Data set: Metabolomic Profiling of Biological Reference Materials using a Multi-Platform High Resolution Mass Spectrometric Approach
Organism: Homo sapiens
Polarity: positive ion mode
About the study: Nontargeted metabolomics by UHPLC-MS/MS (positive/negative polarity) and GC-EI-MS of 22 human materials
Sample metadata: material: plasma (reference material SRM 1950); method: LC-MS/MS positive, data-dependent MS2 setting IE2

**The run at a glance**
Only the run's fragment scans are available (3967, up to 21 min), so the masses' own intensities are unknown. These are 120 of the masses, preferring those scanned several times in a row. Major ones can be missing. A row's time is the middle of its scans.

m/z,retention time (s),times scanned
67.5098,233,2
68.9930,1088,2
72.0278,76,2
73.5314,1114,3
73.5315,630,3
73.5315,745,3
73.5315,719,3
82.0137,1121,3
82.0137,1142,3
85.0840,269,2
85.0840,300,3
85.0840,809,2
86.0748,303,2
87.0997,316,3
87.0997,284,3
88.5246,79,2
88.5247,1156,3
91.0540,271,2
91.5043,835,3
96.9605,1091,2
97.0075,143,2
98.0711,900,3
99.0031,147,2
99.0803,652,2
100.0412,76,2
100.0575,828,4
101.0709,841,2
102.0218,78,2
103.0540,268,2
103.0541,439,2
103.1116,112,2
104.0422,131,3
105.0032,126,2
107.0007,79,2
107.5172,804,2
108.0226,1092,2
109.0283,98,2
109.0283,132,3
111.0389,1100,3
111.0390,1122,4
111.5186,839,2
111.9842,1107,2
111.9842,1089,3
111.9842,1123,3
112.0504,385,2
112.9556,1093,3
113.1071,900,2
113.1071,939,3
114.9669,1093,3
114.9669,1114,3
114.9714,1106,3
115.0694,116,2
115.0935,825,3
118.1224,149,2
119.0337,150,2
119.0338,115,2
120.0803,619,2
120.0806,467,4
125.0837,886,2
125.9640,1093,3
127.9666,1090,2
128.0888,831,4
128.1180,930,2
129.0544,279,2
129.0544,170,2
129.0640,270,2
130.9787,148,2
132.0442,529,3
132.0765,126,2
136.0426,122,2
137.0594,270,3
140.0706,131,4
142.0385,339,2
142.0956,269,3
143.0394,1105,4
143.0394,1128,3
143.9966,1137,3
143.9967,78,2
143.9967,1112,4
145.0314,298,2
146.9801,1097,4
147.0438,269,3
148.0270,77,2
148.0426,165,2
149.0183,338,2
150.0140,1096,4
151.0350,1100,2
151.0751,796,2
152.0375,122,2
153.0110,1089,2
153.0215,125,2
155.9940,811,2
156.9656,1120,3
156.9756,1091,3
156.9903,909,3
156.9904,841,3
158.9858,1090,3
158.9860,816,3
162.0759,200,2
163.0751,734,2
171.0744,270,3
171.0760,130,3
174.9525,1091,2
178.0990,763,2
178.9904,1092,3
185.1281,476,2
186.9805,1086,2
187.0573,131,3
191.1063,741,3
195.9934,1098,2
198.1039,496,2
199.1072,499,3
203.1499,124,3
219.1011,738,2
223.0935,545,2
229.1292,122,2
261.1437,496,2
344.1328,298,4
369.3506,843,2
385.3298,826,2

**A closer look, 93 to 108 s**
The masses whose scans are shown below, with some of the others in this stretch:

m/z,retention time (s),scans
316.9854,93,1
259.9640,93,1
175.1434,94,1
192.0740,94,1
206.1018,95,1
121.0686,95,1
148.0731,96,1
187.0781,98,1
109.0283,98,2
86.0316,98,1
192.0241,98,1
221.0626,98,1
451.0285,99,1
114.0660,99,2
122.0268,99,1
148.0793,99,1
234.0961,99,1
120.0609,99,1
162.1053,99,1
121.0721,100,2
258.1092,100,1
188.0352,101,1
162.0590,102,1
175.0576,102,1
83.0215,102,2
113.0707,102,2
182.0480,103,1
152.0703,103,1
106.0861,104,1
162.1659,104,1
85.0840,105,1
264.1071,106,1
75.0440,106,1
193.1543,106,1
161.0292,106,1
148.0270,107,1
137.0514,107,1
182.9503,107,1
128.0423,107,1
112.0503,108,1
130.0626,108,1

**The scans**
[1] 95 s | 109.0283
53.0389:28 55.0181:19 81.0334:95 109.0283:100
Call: Ion formula C6H5O2+; adduct and structure open. Estimated probability 1.00.
Fragment ions: 109.0283 = C6H5O2+ precursor | 81.0334 = C5H5O+ loss of CO | 55.0181 = C3H3O+ loss of C3H2O | 53.0389 = C4H5+ loss of C2O2

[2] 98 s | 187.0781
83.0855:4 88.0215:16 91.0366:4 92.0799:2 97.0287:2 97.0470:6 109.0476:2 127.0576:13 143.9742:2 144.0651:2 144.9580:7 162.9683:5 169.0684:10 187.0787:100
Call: Precursor loses H2O to 169.0684, C2H4O2 to 127.0576. Fragments with one fitting formula: 97.0287 C5H5O2+, 83.0855 C6H11+. No confident formula. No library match.

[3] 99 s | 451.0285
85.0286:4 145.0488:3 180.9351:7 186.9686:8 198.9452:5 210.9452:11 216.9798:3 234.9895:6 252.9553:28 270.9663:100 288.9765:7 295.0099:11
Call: Likely inorganic or metal-containing ion. Estimated probability 0.80.

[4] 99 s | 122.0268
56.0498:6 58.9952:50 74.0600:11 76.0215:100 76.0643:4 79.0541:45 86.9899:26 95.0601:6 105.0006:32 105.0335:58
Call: Tentatively Cysteine, NC(CS)C(=O)O or a related isomer (C3H7NO2S, [M+H]+). Estimated probability 0.56. Class: Carboxylic acids and derivatives.
Structure candidates for C3H7NO2S [M+H]+, most likely first: Cysteine, NC(CS)C(=O)O: 0.37 | none of these: 0.63
Fragment ions: 105.0006 = C3H5O2S+ loss of NH3 | 86.9899 = C3H3OS+ loss of H2O + NH3 | 76.0215 = C2H6NS+ loss of CH2O2 | 74.0600 = C3H8NO+ loss of OS | 58.9952 = C2H3S+ loss of CH5NO2 | 56.0498 = C3H6N+ loss of H2O2S

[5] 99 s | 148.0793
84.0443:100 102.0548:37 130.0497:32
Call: Likely Glutamine, NC(=O)CCC(N)C(=O)O (C5H10N2O3, [M+H]+). Estimated probability 0.83. Class: Carboxylic acids and derivatives. What was isolated is the M+1 isotope of that ion.

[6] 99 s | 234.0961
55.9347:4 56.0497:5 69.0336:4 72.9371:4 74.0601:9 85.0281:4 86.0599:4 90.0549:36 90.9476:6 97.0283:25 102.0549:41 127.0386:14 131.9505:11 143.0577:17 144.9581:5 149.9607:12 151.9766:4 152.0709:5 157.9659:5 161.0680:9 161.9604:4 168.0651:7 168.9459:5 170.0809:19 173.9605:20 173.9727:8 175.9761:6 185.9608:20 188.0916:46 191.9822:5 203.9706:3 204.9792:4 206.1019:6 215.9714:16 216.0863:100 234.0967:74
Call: Ion formula C9H16NO6+; adduct and structure open. Estimated probability 1.00. Class: Carboxylic acids and derivatives.
Fragment ions: 234.0967 = C9H16NO6+ precursor | 216.0863 = C9H14NO5+ loss of H2O | 206.1019 = C8H16NO5+ loss of CO | 188.0916 = C8H14NO4+ loss of CH2O2 | 170.0809 = C8H12NO3+ loss of CH2O2 + H2O | 168.0651 = C8H10NO3+ | 152.0709 = C8H10NO2+ | 127.0386 = C6H7O3+ | 102.0549 = C4H8NO2+ | 97.0283 = C5H5O2+ | 90.0549 = C3H8NO2+ | 86.0599 = C4H8NO+ | 85.0281 = C4H5O2+ | 74.0601 = C3H8NO+ | 56.0497 = C3H6N+

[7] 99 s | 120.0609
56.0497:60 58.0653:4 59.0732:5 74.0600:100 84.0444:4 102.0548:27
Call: Fragments with one fitting formula: 56.0497 C3H6N+. No confident formula. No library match.

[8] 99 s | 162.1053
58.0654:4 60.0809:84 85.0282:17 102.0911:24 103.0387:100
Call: Fragments with one fitting formula: 60.0809 C3H10N+. No confident formula. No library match.

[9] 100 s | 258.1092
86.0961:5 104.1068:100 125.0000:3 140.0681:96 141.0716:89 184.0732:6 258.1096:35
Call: Ion formula C8H21NO6P+; adduct and structure open.

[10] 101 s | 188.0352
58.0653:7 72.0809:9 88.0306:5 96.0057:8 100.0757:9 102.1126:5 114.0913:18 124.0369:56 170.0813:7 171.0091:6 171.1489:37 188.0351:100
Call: Likely Methionine sulfoxide, C[S+]([O-])CCC(N)C(=O)O (C5H11NO3S, [M+Na]+). Estimated probability 0.87. Class: Carboxylic acids and derivatives.
Structure candidates for C5H11NO3S [M+Na]+, most likely first: Methionine sulfoxide, C[S+]([O-])CCC(N)C(=O)O: 0.87 | none of these: 0.13
Fragment ions: 188.0351 = C5H11NNaO3S+ precursor | 171.0091 = C5H8NaO3S+ loss of NH3 | 124.0369 = C4H7NNaO2+ loss of CH4OS | 100.0757 = C5H10NO+ loss of HNaO2S | 96.0057 = C2H3NNaO2+ loss of C3H8OS | 72.0809 = C4H10N+ | 58.0653 = C3H8N+

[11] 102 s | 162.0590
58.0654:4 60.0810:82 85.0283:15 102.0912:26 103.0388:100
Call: Fragments with one fitting formula: 102.0912 C5H12NO+, 85.0283 C4H5O2+, 60.0810 C3H10N+. No confident formula. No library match.

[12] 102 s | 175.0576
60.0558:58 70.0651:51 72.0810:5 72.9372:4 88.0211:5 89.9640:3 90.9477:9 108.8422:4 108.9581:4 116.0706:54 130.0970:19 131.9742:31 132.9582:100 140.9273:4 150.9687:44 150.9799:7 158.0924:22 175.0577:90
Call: Fragments with one fitting formula: 70.0651 C4H8N+. No confident formula. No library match.

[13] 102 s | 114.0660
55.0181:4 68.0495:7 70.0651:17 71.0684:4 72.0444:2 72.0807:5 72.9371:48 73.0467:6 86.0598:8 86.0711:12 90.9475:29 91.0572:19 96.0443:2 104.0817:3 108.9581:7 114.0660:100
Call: Ion formula C4H8N3O+; adduct and structure open. This scan alone may not settle the call.

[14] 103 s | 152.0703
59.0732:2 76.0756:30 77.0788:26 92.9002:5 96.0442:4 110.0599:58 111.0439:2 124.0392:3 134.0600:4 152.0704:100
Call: Likely Acetaminophen, CC(=O)Nc1ccc(O)cc1 (C8H9NO2, [M+H]+). Estimated probability 0.89. Class: Phenols.
Structure candidates for C8H9NO2 [M+H]+, most likely first: Acetaminophen, CC(=O)Nc1ccc(O)cc1: 0.89 | none of these: 0.11
Fragment ions: 152.0704 = C8H10NO2+ precursor | 134.0600 = C8H8NO+ loss of H2O | 124.0392 = C6H6NO2+ loss of C2H4 | 110.0599 = C6H8NO+ loss of C2H2O | 96.0442 = C5H6NO+ loss of C3H4O

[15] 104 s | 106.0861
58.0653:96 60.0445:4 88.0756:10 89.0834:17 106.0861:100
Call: C4H12NO2+; most likely C4H11NO2 as [M+H]+. No structure assigned. Estimated probability 0.92.
Structure candidates for C4H11NO2 [M+H]+, most likely first: 2-hydroxy-N,N-dimethylethanamine oxide, C[N+](C)([O-])CCO: 0.49 | none of these: 0.51
Fragment ions: 106.0861 = C4H12NO2+ precursor | 88.0756 = C4H10NO+ loss of H2O | 60.0445 = C2H6NO+ loss of C2H6O | 58.0653 = C3H8N+ loss of CH4O2

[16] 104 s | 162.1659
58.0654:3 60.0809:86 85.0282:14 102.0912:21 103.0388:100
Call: No confident formula. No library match.

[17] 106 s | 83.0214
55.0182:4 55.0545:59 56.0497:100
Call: Ion formula probably CH4N2NaO+. This scan alone may not settle the call.

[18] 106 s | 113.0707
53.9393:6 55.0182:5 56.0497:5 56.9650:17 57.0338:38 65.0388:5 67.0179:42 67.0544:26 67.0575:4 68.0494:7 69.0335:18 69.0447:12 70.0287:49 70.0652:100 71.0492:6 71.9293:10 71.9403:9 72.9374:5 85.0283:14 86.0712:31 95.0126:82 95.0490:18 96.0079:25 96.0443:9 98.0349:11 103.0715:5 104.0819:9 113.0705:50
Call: Ion formula C5H9N2O+; adduct and structure open. Estimated probability 0.99.
Structure candidates for C5H8N2O [M+H]+, most likely first: 4,5-dimethyl-1,5-dihydroimidazol-2-one, CC1=NC(=O)NC1C: 0.28 | 4-methyl-5,6-dihydro-1H-pyrimidin-2-one, CC1=NC(=O)NCC1: 0.11 | 2,4-dimethyl-1,2-dihydroimidazol-5-one, CC1=NC(C)NC1=O: 0.08 | 2-methyl-2,3-dihydro-1H-pyrimidin-4-one, CC1NC=CC(=O)N1: 0.06 | none of these: 0.47
Fragment ions: 113.0705 = C5H9N2O+ precursor | 96.0443 = C5H6NO+ loss of NH3 | 71.0492 = C4H7O+ loss of CH2N2 | 70.0652 = C4H8N+ loss of HNCO | 70.0287 = C3H4NO+ loss of C2H5N | 69.0447 = C3H5N2+ loss of C2H4O | 69.0335 = C4H5O+ loss of CH4N2 | 68.0494 = C4H6N+ loss of CH3NO | 67.0179 = C4H3O+ loss of CH6N2 | 57.0338 = C3H5O+ loss of C2H4N2 | 56.0497 = C3H6N+ loss of C2H3NO | 55.0182 = C3H3O+ loss of C2H6N2

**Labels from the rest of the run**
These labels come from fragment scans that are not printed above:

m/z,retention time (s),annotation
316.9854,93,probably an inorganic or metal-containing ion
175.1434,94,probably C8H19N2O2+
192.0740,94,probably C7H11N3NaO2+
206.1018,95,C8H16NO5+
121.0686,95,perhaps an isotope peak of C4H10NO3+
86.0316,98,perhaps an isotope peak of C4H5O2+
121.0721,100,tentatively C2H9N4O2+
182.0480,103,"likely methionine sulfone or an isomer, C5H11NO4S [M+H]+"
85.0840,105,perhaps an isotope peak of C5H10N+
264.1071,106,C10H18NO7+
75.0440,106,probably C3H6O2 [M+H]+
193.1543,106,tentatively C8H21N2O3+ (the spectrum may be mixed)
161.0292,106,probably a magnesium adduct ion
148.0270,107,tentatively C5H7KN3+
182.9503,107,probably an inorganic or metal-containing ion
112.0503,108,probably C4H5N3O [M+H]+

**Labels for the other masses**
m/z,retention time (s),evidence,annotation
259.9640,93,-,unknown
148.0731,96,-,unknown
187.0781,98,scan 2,unknown
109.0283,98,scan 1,C6H5O2+
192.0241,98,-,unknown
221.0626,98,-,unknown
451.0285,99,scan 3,probably an inorganic or metal-containing ion
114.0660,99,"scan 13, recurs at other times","probably C4H8N3O+ (perhaps background, or a peak's tail)"
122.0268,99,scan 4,"tentatively Cysteine or an isomer, C3H7NO2S [M+H]+"
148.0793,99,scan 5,perhaps an isotope peak of C5H11N2O3+
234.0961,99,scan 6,C9H16NO6+
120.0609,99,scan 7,unknown
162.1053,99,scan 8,unknown
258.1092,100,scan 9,probably C8H21NO6P+
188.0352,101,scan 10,"likely Methionine sulfoxide, C5H11NO3S [M+Na]+"
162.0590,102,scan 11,unknown
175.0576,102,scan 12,unknown
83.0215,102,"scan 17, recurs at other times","tentatively CH4N2NaO+ (perhaps background, or a peak's tail)"
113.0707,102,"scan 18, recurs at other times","C5H9N2O+ (perhaps background, or a peak's tail)"
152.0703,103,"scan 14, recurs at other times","likely Acetaminophen, C8H9NO2 [M+H]+ (perhaps background, or a peak's tail)"
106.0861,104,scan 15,probably C4H11NO2 [M+H]+
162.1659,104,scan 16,unknown
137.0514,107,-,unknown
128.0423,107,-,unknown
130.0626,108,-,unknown